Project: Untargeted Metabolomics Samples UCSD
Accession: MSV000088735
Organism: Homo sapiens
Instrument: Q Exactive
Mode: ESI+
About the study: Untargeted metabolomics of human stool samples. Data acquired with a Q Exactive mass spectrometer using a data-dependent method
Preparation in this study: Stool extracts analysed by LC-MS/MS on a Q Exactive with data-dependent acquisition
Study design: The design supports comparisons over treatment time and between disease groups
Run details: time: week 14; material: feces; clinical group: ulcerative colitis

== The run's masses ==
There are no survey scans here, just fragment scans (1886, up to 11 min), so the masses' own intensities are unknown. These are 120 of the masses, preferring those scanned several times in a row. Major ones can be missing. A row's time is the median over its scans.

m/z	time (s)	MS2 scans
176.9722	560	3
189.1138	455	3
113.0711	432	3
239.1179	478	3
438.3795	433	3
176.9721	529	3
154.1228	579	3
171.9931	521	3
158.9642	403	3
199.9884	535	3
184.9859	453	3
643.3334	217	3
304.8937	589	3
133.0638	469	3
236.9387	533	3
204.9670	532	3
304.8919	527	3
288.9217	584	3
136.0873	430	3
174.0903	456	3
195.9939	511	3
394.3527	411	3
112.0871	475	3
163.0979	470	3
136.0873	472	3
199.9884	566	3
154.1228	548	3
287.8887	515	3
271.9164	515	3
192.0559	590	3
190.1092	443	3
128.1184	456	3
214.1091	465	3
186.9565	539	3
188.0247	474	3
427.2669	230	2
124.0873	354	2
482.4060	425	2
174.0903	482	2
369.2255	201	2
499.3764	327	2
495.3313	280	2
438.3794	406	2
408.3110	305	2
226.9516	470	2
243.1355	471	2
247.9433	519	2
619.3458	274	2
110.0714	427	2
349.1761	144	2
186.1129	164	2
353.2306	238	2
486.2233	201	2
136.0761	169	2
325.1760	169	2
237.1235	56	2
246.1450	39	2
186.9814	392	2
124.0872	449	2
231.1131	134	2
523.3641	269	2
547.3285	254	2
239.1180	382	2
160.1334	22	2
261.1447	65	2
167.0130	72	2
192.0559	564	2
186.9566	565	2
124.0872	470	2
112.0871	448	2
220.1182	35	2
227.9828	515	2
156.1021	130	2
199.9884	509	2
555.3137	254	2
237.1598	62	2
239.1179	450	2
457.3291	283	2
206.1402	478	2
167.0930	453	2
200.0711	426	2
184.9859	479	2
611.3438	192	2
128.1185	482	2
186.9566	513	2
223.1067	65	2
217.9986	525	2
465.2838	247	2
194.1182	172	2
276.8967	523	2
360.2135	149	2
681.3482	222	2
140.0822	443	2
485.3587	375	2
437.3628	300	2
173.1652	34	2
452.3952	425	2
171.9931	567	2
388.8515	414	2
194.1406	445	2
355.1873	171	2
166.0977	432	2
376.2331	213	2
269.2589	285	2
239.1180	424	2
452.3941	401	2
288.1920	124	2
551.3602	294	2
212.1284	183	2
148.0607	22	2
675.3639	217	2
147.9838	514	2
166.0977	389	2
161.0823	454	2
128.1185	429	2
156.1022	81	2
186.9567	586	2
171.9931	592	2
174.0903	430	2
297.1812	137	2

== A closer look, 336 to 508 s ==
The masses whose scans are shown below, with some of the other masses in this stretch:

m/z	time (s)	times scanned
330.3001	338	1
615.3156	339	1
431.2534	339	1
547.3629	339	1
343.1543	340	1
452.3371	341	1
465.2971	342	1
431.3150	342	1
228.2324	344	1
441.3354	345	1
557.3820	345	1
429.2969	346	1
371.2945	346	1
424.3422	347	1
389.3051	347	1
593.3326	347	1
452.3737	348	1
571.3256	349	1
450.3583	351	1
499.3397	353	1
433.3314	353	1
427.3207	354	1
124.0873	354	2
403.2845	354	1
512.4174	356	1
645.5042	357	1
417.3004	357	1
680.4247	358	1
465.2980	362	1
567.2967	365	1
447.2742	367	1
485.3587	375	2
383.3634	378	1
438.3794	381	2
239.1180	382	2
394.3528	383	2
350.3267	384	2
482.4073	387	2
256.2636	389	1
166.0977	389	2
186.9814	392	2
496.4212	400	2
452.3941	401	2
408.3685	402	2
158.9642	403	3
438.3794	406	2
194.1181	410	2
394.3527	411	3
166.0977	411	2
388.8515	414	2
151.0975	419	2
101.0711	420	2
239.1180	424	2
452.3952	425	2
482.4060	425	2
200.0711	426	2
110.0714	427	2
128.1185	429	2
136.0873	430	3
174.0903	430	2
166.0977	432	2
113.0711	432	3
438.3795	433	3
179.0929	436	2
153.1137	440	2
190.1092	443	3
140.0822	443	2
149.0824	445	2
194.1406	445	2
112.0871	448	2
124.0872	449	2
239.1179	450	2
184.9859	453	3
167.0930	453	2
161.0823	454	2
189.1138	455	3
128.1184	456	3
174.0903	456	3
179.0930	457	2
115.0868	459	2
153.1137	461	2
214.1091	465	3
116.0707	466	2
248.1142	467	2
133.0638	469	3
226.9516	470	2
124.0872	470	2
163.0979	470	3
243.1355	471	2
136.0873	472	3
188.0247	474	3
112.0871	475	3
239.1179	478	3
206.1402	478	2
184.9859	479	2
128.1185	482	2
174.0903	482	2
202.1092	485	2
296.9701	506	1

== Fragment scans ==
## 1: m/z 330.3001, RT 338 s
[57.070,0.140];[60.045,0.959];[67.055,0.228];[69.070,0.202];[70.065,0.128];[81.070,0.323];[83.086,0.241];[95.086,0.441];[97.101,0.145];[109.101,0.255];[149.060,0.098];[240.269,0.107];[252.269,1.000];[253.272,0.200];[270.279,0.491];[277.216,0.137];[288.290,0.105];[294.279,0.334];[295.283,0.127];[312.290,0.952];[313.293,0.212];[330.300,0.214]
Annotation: C19H40NO3+; most likely C19H39NO3 as [M+H]+. No structure assigned. Estimated probability 0.96.
Peak assignments: 57.070 C4H9+; 60.045 C2H6NO+; 67.055 C5H7+; 69.070 C5H9+; 70.065 C4H8N+; 81.070 C6H9+; 83.086 C6H11+; 95.086 C7H11+; 97.101 C7H13+; 109.101 C8H13+; 240.269 C16H34N+ (C3H6O3 lost); 252.269 C17H34N+ (C2H6O3 lost); 270.279 C17H36NO+ (C2H4O2 lost); 288.290 C17H38NO2+ (C2H2O lost); 294.279 C19H36NO+ (2 H2O lost); 312.290 C19H38NO2+ (H2O lost); 330.300 C19H40NO3+ (precursor)

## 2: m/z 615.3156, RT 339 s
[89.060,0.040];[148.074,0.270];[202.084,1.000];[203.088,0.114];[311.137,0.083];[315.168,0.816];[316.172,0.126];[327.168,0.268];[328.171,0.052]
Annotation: C33H44N4NaO6+; most likely C33H44N4O6 as [M+Na]+. No structure assigned. Estimated probability 0.97.
Peak assignments: 148.074 C7H11NNaO+; 202.084 C10H13NNaO2+; 311.137 C16H20N2NaO3+; 315.168 C16H24N2NaO3+; 327.168 C17H24N2NaO3+
Chance of each structure for C33H44N4O6 [M+Na]+: 0.14 C=CC1=C(C)C(Cc2[nH]c(CC3=C(CCC(=O)O)C(C)C(=CC4NC(=O)C(C)C4CC)N3)c(CCC(=O)O)c2C)NC1=O; 0.86 other

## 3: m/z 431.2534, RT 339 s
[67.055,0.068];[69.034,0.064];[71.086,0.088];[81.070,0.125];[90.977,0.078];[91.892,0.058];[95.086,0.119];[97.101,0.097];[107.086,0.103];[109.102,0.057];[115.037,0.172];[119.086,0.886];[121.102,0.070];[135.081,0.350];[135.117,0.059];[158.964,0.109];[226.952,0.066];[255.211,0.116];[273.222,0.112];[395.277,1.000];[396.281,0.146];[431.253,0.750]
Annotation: Neutral losses: HCl to 395.277. Fragments with one fitting formula: 135.117 C10H15+, 135.081 C9H11O+, 121.102 C9H13+, 119.086 C9H11+, 109.102 C8H13+, 107.086 C8H11+, 97.101 C7H13+, 95.086 C7H11+, 81.070 C6H9+, 71.086 C5H11+, 69.034 C4H5O+, 67.055 C5H7+.

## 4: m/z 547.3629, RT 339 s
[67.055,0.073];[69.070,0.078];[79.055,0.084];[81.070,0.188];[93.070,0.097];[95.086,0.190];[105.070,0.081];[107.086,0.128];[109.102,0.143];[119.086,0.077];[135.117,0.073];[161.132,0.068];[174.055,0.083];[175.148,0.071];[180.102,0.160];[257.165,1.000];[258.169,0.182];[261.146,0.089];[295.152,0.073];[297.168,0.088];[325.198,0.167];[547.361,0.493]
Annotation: Ion formula probably C32H51O7+. Some main peaks are unassigned, so the spectrum may be mixed.

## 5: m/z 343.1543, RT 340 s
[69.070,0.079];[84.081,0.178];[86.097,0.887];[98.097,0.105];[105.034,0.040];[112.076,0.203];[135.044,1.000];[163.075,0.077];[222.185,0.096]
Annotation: Fragments with one fitting formula: 112.076 C6H10NO+, 98.097 C6H12N+, 86.097 C5H12N+, 84.081 C5H10N+, 69.070 C5H9+. Possible markers: 86.097 (leucine or isoleucine immonium), 84.081 (lysine or pipecolate immonium).

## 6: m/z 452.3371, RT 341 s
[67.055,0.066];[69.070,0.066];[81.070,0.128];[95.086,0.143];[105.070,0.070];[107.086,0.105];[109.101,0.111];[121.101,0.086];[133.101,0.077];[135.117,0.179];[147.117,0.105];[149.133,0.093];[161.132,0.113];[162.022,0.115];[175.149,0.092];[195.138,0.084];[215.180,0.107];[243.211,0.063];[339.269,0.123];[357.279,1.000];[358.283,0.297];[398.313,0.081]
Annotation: C26H46NO5+; most likely C26H42O5 as [M+NH4]+. No structure assigned. Estimated probability 0.92.
Peak assignments: 67.055 C5H7+; 69.070 C5H9+; 81.070 C6H9+; 95.086 C7H11+; 105.070 C8H9+; 107.086 C8H11+; 109.101 C8H13+; 121.101 C9H13+; 133.101 C10H13+; 135.117 C10H15+; 147.117 C11H15+; 149.133 C11H17+; 161.132 C12H17+; 175.149 C13H19+; 195.138 C12H19O2+; 215.180 C16H23+; 243.211 C18H27+; 339.269 C24H35O+; 357.279 C24H37O2+
Chance of each structure for C26H42O5 [M+NH4]+: 0.25 CC(=O)OC1CCC2(C)C(CCC3C2CC(O)C2(C)C(C(C)CCC(=O)O)CCC32)C1; 0.13 CC(=O)OC1CCC2(C)C(C1)CC(O)C1C2CCC2(C)C(C(C)CCC(=O)O)CCC12; 0.13 CC(=O)OC1CC2CC(O)CCC2(C)C2CCC3(C)C(C(C)CCC(=O)O)CCC3C12; 0.07 CC(=O)OC1CC2C(CCC3CC(O)CCC32C)C2CCC(C(C)CCC(=O)O)C12C; 0.42 other

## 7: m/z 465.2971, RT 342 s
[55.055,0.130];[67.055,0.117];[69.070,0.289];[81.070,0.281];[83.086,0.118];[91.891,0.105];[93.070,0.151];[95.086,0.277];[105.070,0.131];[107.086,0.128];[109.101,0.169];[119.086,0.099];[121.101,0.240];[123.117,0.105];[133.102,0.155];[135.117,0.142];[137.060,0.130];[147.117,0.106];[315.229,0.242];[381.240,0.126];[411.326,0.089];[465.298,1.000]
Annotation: Fragments with one fitting formula: 147.117 C11H15+, 137.060 C8H9O2+, 135.117 C10H15+, 133.102 C10H13+, 123.117 C9H15+, 121.101 C9H13+, 119.086 C9H11+, 109.101 C8H13+, 107.086 C8H11+, 105.070 C8H9+, 95.086 C7H11+, 93.070 C7H9+, 83.086 C6H11+, 81.070 C6H9+, 69.070 C5H9+, 67.055 C5H7+, 55.055 C4H7+. Candidate ion formulas, none certain: C23H46O7P+, score 0.43; C25H41N2O6+, score 0.16.

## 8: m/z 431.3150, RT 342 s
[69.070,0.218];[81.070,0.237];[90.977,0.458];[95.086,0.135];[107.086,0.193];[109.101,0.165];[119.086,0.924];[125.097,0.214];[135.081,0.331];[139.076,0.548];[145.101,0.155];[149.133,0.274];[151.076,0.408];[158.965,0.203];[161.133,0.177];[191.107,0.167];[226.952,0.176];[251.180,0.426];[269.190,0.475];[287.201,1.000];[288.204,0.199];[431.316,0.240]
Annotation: [M+H]+ of C27H42O4; probably Ruscogenin, CC1CCC2(OC1)OC1CC3C4CC=C5CC(O)CC(O)C5(C)C4CCC3(C)C1C2C or a near isomer. Estimated probability 0.75.
Peak assignments: 69.070 C5H9+; 81.070 C6H9+; 95.086 C7H11+; 107.086 C8H11+; 109.101 C8H13+; 119.086 C9H11+; 125.097 C8H13O+; 135.081 C9H11O+; 139.076 C8H11O2+; 145.101 C11H13+; 149.133 C11H17+; 151.076 C9H11O2+; 161.133 C12H17+; 191.107 C12H15O2+; 269.190 C19H25O+ (C8H18O3 lost); 287.201 C19H27O2+ (C8H16O2 lost); 431.316 C27H43O4+ (precursor)
Chance of each structure for C27H42O4 [M+H]+: 0.17 Ruscogenin, CC1CCC2(OC1)OC1CC3C4CC=C5CC(O)CC(O)C5(C)C4CCC3(C)C1C2C; 0.15 Yuccagenin, CC1CCC2(OC1)OC1CC3C4CC=C5CC(O)C(O)CC5(C)C4CCC3(C)C1C2C; 0.68 other

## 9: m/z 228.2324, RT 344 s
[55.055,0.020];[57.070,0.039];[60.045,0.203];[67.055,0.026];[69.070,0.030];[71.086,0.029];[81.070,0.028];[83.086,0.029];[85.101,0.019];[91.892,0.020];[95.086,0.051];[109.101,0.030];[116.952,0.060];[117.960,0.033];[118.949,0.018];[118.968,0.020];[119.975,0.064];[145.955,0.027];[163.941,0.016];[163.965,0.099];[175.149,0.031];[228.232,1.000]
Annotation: C14H30NO+; most likely C14H29NO as [M+H]+. No structure assigned. A better scan would help confirm this. Estimated probability 0.79.
Peak assignments: 55.055 C4H7+ (C10H23NO lost); 57.070 C4H9+ (C10H21NO lost); 60.045 C2H6NO+ (C12H24 lost); 67.055 C5H7+; 69.070 C5H9+ (C9H21NO lost); 71.086 C5H11+ (C9H19NO lost); 81.070 C6H9+; 83.086 C6H11+ (C8H19NO lost); 85.101 C6H13+ (C8H17NO lost); 95.086 C7H11+; 109.101 C8H13+; 228.232 C14H30NO+ (precursor)
Chance of each structure for C14H29NO [M+H]+: 0.39 N-dodecylacetamide, CCCCCCCCCCCCNC(C)=O; 0.61 other

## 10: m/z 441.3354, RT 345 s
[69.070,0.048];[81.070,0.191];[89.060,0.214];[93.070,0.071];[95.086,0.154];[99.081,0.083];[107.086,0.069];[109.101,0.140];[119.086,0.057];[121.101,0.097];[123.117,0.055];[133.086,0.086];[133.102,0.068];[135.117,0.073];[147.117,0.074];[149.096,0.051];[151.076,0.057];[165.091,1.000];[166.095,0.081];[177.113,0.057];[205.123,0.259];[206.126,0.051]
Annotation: Ion formula probably C29H45O3+. A better scan would help confirm this. Estimated probability 0.82.
Peak assignments: 69.070 C5H9+; 81.070 C6H9+; 93.070 C7H9+; 95.086 C7H11+; 99.081 C6H11O+; 107.086 C8H11+; 109.101 C8H13+; 119.086 C9H11+; 121.101 C9H13+; 123.117 C9H15+; 133.102 C10H13+; 135.117 C10H15+; 147.117 C11H15+; 149.096 C10H13O+; 151.076 C9H11O2+; 165.091 C10H13O2+; 205.123 C13H17O2+
Chance of each structure for C29H44O3 [M+H]+: 0.25 13'-hydroxy-alpha-tocotrienol, CC(=CCCC(C)=CCCC(C)=CCCC1(C)CCc2c(C)c(O)c(C)c(C)c2O1)CO; 0.04 Vatiquinone, CC(C)=CCCC(C)=CCCC(C)=CCCC(C)(O)CCC1=C(C)C(=O)C(C)=C(C)C1=O; 0.71 other

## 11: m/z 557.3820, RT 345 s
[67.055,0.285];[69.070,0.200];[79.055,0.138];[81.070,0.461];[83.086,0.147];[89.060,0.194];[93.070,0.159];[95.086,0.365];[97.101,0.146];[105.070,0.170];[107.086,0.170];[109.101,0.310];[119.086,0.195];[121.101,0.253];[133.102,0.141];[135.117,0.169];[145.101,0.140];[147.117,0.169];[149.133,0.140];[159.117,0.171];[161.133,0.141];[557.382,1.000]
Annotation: Fragments with one fitting formula: 161.133 C12H17+, 159.117 C12H15+, 149.133 C11H17+, 147.117 C11H15+, 145.101 C11H13+, 135.117 C10H15+, 133.102 C10H13+, 121.101 C9H13+, 119.086 C9H11+, 109.101 C8H13+, 107.086 C8H11+, 105.070 C8H9+, 97.101 C7H13+, 95.086 C7H11+, 93.070 C7H9+, 89.060 C4H9O2+, 83.086 C6H11+, 81.070 C6H9+, 79.055 C6H7+, 69.070 C5H9+, 67.055 C5H7+. Possible markers: 89.060 (polyethylene glycol unit). Candidate ion formulas, none certain: C27H58O9P+, score 0.18; C32H54NaO6+, score 0.13.

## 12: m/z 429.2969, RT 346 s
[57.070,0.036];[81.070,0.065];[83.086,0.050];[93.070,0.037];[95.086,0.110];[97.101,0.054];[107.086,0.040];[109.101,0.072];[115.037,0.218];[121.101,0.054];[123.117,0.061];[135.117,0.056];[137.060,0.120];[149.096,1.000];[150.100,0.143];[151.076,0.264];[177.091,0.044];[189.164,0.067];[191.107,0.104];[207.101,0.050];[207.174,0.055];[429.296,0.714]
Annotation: Ion formula probably C25H42NaO4+. This ion alone may not settle the call. Estimated probability 0.74.
Peak assignments: 81.070 C6H9+; 83.086 C6H11+; 95.086 C7H11+; 97.101 C7H13+; 109.101 C8H13+; 115.037 C3H8NaO3+; 121.101 C9H13+; 123.117 C9H15+; 135.117 C10H15+; 137.060 C8H9O2+; 149.096 C10H13O+; 151.076 C9H11O2+; 177.091 C11H13O2+; 189.164 C14H21+; 191.107 C12H15O2+; 207.101 C12H15O3+; 207.174 C14H23O+; 429.296 C25H42NaO4+ (precursor)

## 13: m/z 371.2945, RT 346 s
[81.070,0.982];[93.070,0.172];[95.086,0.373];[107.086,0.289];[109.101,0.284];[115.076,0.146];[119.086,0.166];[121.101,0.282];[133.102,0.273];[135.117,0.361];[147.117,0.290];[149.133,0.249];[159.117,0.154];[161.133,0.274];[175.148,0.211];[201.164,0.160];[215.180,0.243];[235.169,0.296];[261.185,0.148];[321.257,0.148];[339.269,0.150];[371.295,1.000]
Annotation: The ion is C25H39O2+. Estimated probability 1.00.
Peak assignments: 81.070 C6H9+; 93.070 C7H9+; 95.086 C7H11+; 107.086 C8H11+; 109.101 C8H13+; 115.076 C6H11O2+; 119.086 C9H11+; 121.101 C9H13+; 133.102 C10H13+; 135.117 C10H15+; 147.117 C11H15+; 149.133 C11H17+; 159.117 C12H15+; 161.133 C12H17+; 175.148 C13H19+ (C12H20O2 lost); 201.164 C15H21+ (C10H18O2 lost); 215.180 C16H23+ (C9H16O2 lost); 235.169 C15H23O2+ (C10H16 lost); 261.185 C17H25O2+ (C8H14 lost); 321.257 C24H33+; 339.269 C24H35O+ (CH4O lost); 371.295 C25H39O2+ (precursor)

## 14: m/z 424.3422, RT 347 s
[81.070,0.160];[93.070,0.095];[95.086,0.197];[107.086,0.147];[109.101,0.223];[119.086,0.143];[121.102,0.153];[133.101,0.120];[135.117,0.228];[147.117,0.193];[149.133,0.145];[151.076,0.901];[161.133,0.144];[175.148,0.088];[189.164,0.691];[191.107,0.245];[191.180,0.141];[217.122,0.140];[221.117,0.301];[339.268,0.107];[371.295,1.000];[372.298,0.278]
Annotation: Ion formula probably C25H46NO4+. Estimated probability 0.85.
Peak assignments: 81.070 C6H9+; 93.070 C7H9+; 95.086 C7H11+; 107.086 C8H11+; 109.101 C8H13+; 119.086 C9H11+; 121.102 C9H13+; 133.101 C10H13+; 135.117 C10H15+; 147.117 C11H15+; 149.133 C11H17+; 151.076 C9H11O2+; 161.133 C12H17+; 175.148 C13H19+; 189.164 C14H21+; 191.107 C12H15O2+; 191.180 C14H23+; 217.122 C14H17O2+; 221.117 C13H17O3+; 339.268 C24H35O+; 371.295 C25H39O2+ (2 H2O + NH3 lost)
Chance of each structure for C25H42O4 [M+NH4]+: 0.05 Methyl Deoxycholate, COC(=O)CCC(C)C1CCC2C3CCC4CC(O)CCC4(C)C3CC(O)C12C; 0.04 COC(=O)CCC(C)C1CCC2C3C(O)CC4CC(O)CCC4(C)C3CCC12C; 0.04 CC(CCC(=O)O)C1CCC2C3C(CCC12C)C1(C)CCC(O)CC1CC3(C)O; 0.03 CC(CCC(=O)O)C1CCC2C3C(O)C(C)C4CC(O)CCC4(C)C3CCC12C; 0.84 other

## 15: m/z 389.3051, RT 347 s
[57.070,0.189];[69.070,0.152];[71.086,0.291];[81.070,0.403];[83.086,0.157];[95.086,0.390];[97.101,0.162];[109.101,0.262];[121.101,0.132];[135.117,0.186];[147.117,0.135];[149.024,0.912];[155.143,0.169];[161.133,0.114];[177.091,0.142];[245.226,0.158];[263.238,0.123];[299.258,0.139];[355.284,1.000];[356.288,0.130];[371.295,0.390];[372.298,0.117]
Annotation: Ion formula probably C25H41O3+. Estimated probability 0.78.
Peak assignments: 57.070 C4H9+; 69.070 C5H9+; 71.086 C5H11+; 81.070 C6H9+; 83.086 C6H11+; 95.086 C7H11+; 97.101 C7H13+; 109.101 C8H13+; 121.101 C9H13+; 135.117 C10H15+; 147.117 C11H15+; 149.024 C8H5O3+; 155.143 C10H19O+; 161.133 C12H17+; 177.091 C11H13O2+; 245.226 C18H29+ (C7H12O3 lost); 263.238 C18H31O+ (C7H10O2 lost); 299.258 C18H35O3+ (C7H6 lost); 371.295 C25H39O2+ (H2O lost)
Chance of each structure for C25H40O3 [M+H]+: 0.20 COC(=O)CCC(C)C1CCC2C3=CCC4CC(O)CCC4(C)C3CCC21C; 0.80 other

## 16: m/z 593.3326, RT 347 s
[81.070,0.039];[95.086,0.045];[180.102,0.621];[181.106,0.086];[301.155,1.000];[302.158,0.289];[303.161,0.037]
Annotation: The ion is C33H45N4O6+. Estimated probability 1.00.
Peak assignments: 95.086 C7H11+; 180.102 C10H14NO2+; 301.155 C17H21N2O3+

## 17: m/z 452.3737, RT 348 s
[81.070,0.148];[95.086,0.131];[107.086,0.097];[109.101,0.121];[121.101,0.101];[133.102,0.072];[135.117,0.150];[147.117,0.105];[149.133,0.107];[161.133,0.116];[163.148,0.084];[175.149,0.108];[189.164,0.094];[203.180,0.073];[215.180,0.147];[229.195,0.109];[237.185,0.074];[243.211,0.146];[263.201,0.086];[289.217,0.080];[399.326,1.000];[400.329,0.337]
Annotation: C27H50NO4+; most likely C27H46O4 as [M+NH4]+. No structure assigned. Estimated probability 0.93. Likely class: Steroids and steroid derivatives.
Peak assignments: 81.070 C6H9+; 95.086 C7H11+; 107.086 C8H11+; 109.101 C8H13+; 121.101 C9H13+; 133.102 C10H13+; 135.117 C10H15+; 147.117 C11H15+; 149.133 C11H17+; 161.133 C12H17+; 163.148 C12H19+; 175.149 C13H19+; 189.164 C14H21+; 203.180 C15H23+; 215.180 C16H23+; 229.195 C17H25+; 237.185 C15H25O2+; 243.211 C18H27+; 263.201 C17H27O2+ (C10H23NO2 lost); 399.326 C27H43O2+ (2 H2O + NH3 lost)
Chance of each structure for C27H46O4 [M+NH4]+: 0.29 3beta,7beta-Dihydroxy-5beta-cholestan-26-oic acid, CC(CCCC(C)C1CCC2C3C(O)CC4CC(O)CCC4(C)C3CCC12C)C(=O)O; 0.10 3beta,12alpha-Dihydroxy-5beta-cholestan-26-oic acid, CC(CCCC(C)C1CCC2C3CCC4CC(O)CCC4(C)C3CC(O)C12C)C(=O)O; 0.61 other

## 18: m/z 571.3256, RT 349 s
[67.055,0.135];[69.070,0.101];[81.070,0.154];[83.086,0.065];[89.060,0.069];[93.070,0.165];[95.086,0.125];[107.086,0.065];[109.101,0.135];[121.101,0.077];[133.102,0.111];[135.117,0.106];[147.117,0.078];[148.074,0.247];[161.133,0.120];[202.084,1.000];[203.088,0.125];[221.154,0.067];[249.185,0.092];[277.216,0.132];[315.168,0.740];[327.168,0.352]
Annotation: Fragments with one fitting formula: 161.133 C12H17+, 147.117 C11H15+, 135.117 C10H15+, 133.102 C10H13+, 121.101 C9H13+, 109.101 C8H13+, 107.086 C8H11+, 95.086 C7H11+, 93.070 C7H9+, 89.060 C4H9O2+, 83.086 C6H11+, 81.070 C6H9+, 69.070 C5H9+, 67.055 C5H7+.

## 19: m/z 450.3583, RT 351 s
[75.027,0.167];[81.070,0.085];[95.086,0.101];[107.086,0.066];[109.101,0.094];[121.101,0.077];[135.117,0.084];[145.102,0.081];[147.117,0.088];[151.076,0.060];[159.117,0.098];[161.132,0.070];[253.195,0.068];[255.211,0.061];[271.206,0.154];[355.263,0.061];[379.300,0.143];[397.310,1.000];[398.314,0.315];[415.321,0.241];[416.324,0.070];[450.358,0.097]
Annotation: C27H48NO4+; most likely C27H44O4 as [M+NH4]+. No structure assigned. Estimated probability 0.97. Likely class: Steroids and steroid derivatives.
Peak assignments: 81.070 C6H9+; 95.086 C7H11+; 107.086 C8H11+; 109.101 C8H13+; 121.101 C9H13+; 135.117 C10H15+; 145.102 C11H13+; 147.117 C11H15+; 151.076 C9H11O2+; 159.117 C12H15+; 161.132 C12H17+; 355.263 C24H35O2+; 379.300 C27H39O+; 397.310 C27H41O2+ (2 H2O + NH3 lost); 415.321 C27H43O3+ (H2O + NH3 lost); 450.358 C27H48NO4+ (precursor)

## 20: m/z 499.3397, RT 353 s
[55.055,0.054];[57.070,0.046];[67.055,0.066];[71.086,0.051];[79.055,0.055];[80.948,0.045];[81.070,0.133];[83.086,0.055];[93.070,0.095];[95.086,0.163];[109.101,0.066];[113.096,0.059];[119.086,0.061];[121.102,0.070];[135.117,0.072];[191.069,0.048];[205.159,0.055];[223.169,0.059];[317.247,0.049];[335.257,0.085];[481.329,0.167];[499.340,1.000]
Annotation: C29H48NaO5+; most likely C29H48O5 as [M+Na]+. No structure assigned. Estimated probability 0.91.
Peak assignments: 55.055 C4H7+; 57.070 C4H9+; 67.055 C5H7+; 71.086 C5H11+; 79.055 C6H7+; 81.070 C6H9+; 83.086 C6H11+; 93.070 C7H9+; 95.086 C7H11+; 109.101 C8H13+; 113.096 C7H13O+; 119.086 C9H11+; 121.102 C9H13+; 135.117 C10H15+; 191.069 C9H12NaO3+; 205.159 C14H21O+; 223.169 C14H23O2+; 317.247 C21H33O2+ (C8H15NaO3 lost); 335.257 C19H36NaO3+ (C10H12O2 lost); 481.329 C29H46NaO4+ (H2O lost); 499.340 C29H48NaO5+ (precursor)
Chance of each structure for C29H48O5 [M+Na]+: 0.18 CC1=C(C)C(=O)C(CCC(C)(O)CCCC(C)CCCC(C)CCCC(C)C(=O)O)=C(C)C1=O; 0.05 Cc1c(C)c2c(c(C)c1O)CCC(C)(CCCC(C)CCCC(C)(O)CCCC(C)C(=O)O)O2 (in silico); 0.77 other

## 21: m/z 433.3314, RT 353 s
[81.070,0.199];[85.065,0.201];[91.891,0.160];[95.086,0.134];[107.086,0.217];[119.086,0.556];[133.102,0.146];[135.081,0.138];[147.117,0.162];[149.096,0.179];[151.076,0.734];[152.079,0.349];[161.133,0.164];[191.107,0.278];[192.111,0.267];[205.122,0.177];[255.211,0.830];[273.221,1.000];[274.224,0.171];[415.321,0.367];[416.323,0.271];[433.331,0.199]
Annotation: Comes out with scan 19, and the two masses fit one molecule, C27H44O4, as [M+NH4]+ there and [M+H]+ here. So this ion is probably C27H45O4+.
Peak assignments: 81.070 C6H9+; 85.065 C5H9O+; 95.086 C7H11+; 107.086 C8H11+; 119.086 C9H11+; 133.102 C10H13+; 135.081 C9H11O+; 147.117 C11H15+; 149.096 C10H13O+; 151.076 C9H11O2+; 161.133 C12H17+; 191.107 C12H15O2+; 205.122 C13H17O2+; 255.211 C19H27+ (C8H18O4 lost); 273.221 C19H29O+ (C8H16O3 lost); 415.321 C27H43O3+ (H2O lost); 433.331 C27H45O4+ (precursor)

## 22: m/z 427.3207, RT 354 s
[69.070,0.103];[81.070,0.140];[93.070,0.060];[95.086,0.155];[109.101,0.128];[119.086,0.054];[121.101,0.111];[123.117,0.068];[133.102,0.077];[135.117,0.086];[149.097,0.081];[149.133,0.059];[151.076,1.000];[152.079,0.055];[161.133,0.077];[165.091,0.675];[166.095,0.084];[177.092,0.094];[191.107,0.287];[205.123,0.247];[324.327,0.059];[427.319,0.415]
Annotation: The ion is C28H43O3+. Estimated probability 1.00. Likely class: Prenol lipids.
Peak assignments: 69.070 C5H9+; 81.070 C6H9+; 93.070 C7H9+; 95.086 C7H11+; 109.101 C8H13+; 119.086 C9H11+; 121.101 C9H13+; 123.117 C9H15+; 133.102 C10H13+; 135.117 C10H15+; 149.097 C10H13O+; 149.133 C11H17+; 151.076 C9H11O2+; 161.133 C12H17+; 165.091 C10H13O2+; 177.092 C11H13O2+; 191.107 C12H15O2+; 205.123 C13H17O2+; 427.319 C28H43O3+ (precursor)

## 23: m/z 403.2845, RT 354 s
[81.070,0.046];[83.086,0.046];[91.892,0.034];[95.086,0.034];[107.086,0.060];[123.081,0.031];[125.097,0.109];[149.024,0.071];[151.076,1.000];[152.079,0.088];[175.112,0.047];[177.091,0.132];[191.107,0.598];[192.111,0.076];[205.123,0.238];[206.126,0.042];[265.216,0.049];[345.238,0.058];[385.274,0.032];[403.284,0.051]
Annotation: The ion is C25H39O4+. Estimated probability 0.99.
Peak assignments: 81.070 C6H9+; 83.086 C6H11+; 107.086 C8H11+; 125.097 C8H13O+; 149.024 C8H5O3+; 151.076 C9H11O2+; 175.112 C12H15O+; 177.091 C11H13O2+; 191.107 C12H15O2+; 205.123 C13H17O2+ (C12H22O2 lost); 265.216 C17H29O2+ (C8H10O2 lost); 403.284 C25H39O4+ (precursor)

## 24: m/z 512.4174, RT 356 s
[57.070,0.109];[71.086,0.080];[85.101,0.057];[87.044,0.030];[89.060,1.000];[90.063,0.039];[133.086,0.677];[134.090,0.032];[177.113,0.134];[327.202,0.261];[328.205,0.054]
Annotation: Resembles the [M+NH4]+ spectrum of Polidocanol (CCCCCCCCCCCCOCCOCCOCCOCCOCCOCCOCCOCCOCCO, m/z 600.4681); the precursor differs by -C4H8O2. 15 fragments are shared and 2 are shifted. Formula C26H54O8, [M+NH4]+. The scaffold is a hypothesis.
Peak assignments: 57.070 C4H9+; 71.086 C5H11+; 85.101 C6H13+; 87.044 C4H7O2+; 89.060 C4H9O2+; 133.086 C6H13O3+; 177.113 C8H17O4+; 327.202 C14H31O8+ (C12H27N lost)

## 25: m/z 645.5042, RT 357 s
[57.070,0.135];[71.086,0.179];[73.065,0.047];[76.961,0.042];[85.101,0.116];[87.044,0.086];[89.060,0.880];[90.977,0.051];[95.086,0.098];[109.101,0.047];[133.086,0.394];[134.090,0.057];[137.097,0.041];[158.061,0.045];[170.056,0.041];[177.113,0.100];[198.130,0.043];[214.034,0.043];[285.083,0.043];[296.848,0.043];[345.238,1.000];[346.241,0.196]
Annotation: Fragments with one fitting formula: 133.086 C6H13O3+, 95.086 C7H11+, 89.060 C4H9O2+, 87.044 C4H7O2+, 85.101 C6H13+, 71.086 C5H11+, 57.070 C4H9+. Possible markers: 133.086 (polyethylene glycol unit), 89.060 (polyethylene glycol unit). Candidate ion formulas, none certain: C35H69N2O8+, score 0.13.

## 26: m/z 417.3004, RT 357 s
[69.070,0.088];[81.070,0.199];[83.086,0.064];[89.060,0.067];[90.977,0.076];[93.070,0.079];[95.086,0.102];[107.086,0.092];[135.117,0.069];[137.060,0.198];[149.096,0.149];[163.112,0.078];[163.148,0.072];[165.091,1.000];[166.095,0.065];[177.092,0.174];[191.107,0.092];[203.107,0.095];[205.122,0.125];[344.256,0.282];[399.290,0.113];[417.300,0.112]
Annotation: The ion is C26H41O4+. Estimated probability 0.95.
Peak assignments: 69.070 C5H9+; 81.070 C6H9+; 83.086 C6H11+; 93.070 C7H9+; 95.086 C7H11+; 107.086 C8H11+; 135.117 C10H15+; 137.060 C8H9O2+; 149.096 C10H13O+; 163.112 C11H15O+; 163.148 C12H19+; 165.091 C10H13O2+; 177.092 C11H13O2+; 191.107 C12H15O2+; 203.107 C13H15O2+; 205.122 C13H17O2+; 399.290 C26H39O3+ (H2O lost); 417.300 C26H41O4+ (precursor)

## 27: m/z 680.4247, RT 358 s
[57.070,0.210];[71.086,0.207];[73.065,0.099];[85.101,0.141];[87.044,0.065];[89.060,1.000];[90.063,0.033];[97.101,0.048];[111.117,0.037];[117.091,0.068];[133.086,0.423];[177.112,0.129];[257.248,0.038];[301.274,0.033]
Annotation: Tentatively CCCCCCCCCCCCOCCOCCOCCOCCOCCOCCOCCOCCOCCOS(=O)(=O)O or a related isomer (C30H62O13S, [M+NH4]+). Estimated probability 0.56.
Peak assignments: 57.070 C4H9+; 71.086 C5H11+; 73.065 C4H9O+; 85.101 C6H13+; 87.044 C4H7O2+; 89.060 C4H9O2+; 97.101 C7H13+; 117.091 C6H13O2+; 133.086 C6H13O3+; 177.112 C8H17O4+

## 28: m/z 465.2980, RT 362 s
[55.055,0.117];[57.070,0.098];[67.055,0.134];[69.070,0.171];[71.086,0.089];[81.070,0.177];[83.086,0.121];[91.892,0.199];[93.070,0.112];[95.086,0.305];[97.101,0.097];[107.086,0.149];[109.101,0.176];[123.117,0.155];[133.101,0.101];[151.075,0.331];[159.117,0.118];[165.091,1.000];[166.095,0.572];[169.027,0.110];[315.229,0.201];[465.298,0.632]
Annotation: Ion formula probably C28H42NaO4+. This ion alone may not settle the call. Estimated probability 0.76.
Peak assignments: 55.055 C4H7+; 57.070 C4H9+; 67.055 C5H7+; 69.070 C5H9+; 71.086 C5H11+; 81.070 C6H9+; 83.086 C6H11+; 93.070 C7H9+; 95.086 C7H11+; 97.101 C7H13+; 107.086 C8H11+; 109.101 C8H13+; 123.117 C9H15+; 133.101 C10H13+; 151.075 C9H11O2+; 159.117 C12H15+; 165.091 C10H13O2+; 169.027 C9H6NaO2+; 315.229 C19H32NaO2+ (C9H10O2 lost); 465.298 C28H42NaO4+ (precursor)

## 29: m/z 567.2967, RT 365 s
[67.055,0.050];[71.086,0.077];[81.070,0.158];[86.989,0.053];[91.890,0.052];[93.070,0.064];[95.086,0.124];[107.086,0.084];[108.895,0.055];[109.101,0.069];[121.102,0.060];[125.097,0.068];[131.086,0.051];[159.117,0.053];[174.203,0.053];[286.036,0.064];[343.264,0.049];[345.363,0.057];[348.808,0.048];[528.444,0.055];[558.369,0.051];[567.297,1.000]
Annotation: Fragments with one fitting formula: 159.117 C12H15+, 131.086 C10H11+, 125.097 C8H13O+, 121.102 C9H13+, 109.101 C8H13+, 107.086 C8H11+, 95.086 C7H11+, 93.070 C7H9+, 81.070 C6H9+, 71.086 C5H11+, 67.055 C5H7+. Candidate ion formulas, none certain: C33H43O8+, score 0.16.

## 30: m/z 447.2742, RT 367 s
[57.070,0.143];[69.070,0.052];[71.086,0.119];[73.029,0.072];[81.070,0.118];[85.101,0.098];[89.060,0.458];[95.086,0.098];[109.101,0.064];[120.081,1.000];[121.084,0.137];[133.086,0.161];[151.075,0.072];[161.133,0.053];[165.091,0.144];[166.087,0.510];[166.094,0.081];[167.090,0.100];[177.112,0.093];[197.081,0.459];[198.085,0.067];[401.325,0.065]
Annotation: Fragments with one fitting formula: 166.087 C9H12NO2+, 165.091 C10H13O2+, 161.133 C12H17+, 133.086 C6H13O3+, 120.081 C8H10N+, 109.101 C8H13+, 95.086 C7H11+, 89.060 C4H9O2+, 85.101 C6H13+, 81.070 C6H9+, 73.029 C3H5O2+, 71.086 C5H11+, 69.070 C5H9+, 57.070 C4H9+. Possible markers: 133.086 (polyethylene glycol unit), 120.081 (phenylalanine immonium), 89.060 (polyethylene glycol unit).

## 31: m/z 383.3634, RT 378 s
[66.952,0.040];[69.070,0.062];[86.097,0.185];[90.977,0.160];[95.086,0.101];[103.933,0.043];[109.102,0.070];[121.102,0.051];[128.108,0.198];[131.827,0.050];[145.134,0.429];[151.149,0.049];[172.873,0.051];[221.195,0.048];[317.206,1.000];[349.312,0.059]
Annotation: C23H47N2O2+; most likely C23H46N2O2 as [M+H]+. No structure assigned. Some main peaks are unassigned, so the spectrum may be mixed.

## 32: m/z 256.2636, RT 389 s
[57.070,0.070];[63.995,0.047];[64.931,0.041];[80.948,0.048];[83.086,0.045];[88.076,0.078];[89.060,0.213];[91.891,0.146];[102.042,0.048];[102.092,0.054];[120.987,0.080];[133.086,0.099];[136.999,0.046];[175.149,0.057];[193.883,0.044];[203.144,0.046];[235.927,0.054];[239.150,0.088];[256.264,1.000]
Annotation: The ion is C16H34NO+. This ion alone may not settle the call.

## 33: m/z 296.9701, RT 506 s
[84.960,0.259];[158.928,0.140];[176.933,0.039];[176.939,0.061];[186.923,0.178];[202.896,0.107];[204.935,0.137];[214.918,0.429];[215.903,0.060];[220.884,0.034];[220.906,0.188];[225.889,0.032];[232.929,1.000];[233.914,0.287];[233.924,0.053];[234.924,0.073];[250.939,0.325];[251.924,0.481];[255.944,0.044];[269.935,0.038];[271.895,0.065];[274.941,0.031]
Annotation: Likely inorganic or metal-containing ion. Estimated probability 0.80.

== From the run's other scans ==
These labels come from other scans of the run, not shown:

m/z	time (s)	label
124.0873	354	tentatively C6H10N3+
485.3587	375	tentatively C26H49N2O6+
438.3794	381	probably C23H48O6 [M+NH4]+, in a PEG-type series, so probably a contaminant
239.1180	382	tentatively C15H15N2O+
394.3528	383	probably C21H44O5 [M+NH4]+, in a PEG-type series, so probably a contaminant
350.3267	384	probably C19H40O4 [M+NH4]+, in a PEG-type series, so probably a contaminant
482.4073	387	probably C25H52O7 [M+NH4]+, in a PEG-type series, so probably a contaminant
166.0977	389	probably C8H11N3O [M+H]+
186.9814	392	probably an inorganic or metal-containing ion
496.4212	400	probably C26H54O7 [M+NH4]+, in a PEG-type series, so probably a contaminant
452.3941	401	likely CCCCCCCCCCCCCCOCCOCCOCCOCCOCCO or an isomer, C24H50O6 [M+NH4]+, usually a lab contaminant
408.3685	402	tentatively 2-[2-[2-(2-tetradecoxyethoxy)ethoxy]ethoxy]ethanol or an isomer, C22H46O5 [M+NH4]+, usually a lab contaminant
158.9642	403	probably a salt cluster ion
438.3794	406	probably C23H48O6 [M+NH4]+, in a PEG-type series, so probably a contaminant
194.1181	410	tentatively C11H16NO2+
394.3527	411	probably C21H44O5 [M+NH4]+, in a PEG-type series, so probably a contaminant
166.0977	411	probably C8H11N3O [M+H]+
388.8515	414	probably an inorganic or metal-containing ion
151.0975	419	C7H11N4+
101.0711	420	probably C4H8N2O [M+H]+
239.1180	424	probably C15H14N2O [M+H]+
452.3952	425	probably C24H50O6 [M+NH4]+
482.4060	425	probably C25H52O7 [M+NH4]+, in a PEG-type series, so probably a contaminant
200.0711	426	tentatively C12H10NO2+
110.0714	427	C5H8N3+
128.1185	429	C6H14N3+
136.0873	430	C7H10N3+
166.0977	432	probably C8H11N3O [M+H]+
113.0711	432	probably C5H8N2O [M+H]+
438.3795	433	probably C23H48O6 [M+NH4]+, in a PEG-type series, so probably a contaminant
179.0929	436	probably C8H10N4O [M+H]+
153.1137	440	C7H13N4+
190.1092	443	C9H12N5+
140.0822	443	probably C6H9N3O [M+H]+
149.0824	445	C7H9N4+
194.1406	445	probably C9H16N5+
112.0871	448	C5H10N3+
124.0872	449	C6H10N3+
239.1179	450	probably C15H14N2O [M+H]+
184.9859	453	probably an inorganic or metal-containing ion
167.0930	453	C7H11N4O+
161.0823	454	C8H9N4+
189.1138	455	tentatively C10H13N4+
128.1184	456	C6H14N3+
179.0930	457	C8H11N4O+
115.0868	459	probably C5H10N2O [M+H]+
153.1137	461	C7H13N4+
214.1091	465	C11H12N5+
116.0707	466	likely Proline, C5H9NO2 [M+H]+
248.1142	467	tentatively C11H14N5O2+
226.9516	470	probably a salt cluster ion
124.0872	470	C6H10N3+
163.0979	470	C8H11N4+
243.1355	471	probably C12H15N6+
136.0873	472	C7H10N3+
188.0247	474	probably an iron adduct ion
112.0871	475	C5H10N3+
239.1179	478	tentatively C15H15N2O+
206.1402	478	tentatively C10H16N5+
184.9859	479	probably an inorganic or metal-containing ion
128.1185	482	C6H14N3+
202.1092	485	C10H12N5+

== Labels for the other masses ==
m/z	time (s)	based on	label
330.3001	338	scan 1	probably C19H39NO3 [M+H]+
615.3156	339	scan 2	probably C33H44N4O6 [M+Na]+
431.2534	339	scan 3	not assigned
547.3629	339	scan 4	tentatively C32H51O7+ (the spectrum may be mixed)
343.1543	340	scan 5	not assigned
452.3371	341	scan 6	probably C26H42O5 [M+NH4]+
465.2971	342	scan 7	not assigned
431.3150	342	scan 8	likely Ruscogenin or an isomer, C27H42O4 [M+H]+
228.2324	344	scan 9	probably C14H29NO [M+H]+
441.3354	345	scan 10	tentatively C29H45O3+
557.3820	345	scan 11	not assigned
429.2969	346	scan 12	tentatively C25H42NaO4+
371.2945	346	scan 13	C25H39O2+
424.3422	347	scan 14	tentatively C25H46NO4+
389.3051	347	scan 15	tentatively C25H41O3+
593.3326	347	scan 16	C33H45N4O6+
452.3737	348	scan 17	probably C27H46O4 [M+NH4]+
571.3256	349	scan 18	not assigned
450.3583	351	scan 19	probably C27H44O4 [M+NH4]+
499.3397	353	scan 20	probably C29H48O5 [M+Na]+
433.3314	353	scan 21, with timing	probably [M+H]+ of the molecule that gives 450.3583 (C27H44O4)
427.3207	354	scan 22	C28H43O3+
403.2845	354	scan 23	C25H39O4+
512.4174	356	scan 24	probably C26H54O8 [M+NH4]+, in a PEG-type series, so probably a contaminant
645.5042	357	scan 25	not assigned
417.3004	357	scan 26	C26H41O4+
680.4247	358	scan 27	tentatively CCCCCCCCCCCCOCCOCCOCCOCCOCCOCCOCCOCCOCCOS(=O)(=O)O or an isomer, C30H62O13S [M+NH4]+, usually a lab contaminant
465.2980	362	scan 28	tentatively C28H42NaO4+
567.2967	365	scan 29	not assigned
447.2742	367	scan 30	not assigned
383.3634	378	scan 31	probably C23H46N2O2 [M+H]+ (the spectrum may be mixed)
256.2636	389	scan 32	probably C16H34NO+
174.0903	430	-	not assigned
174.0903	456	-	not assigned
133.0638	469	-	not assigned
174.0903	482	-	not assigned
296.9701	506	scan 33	probably an inorganic or metal-containing ion

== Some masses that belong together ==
- At 351 s, 2 masses probably come from one molecule, C27H44O4: 450.3583 [M+NH4]+ and 433.3314 [M+H]+.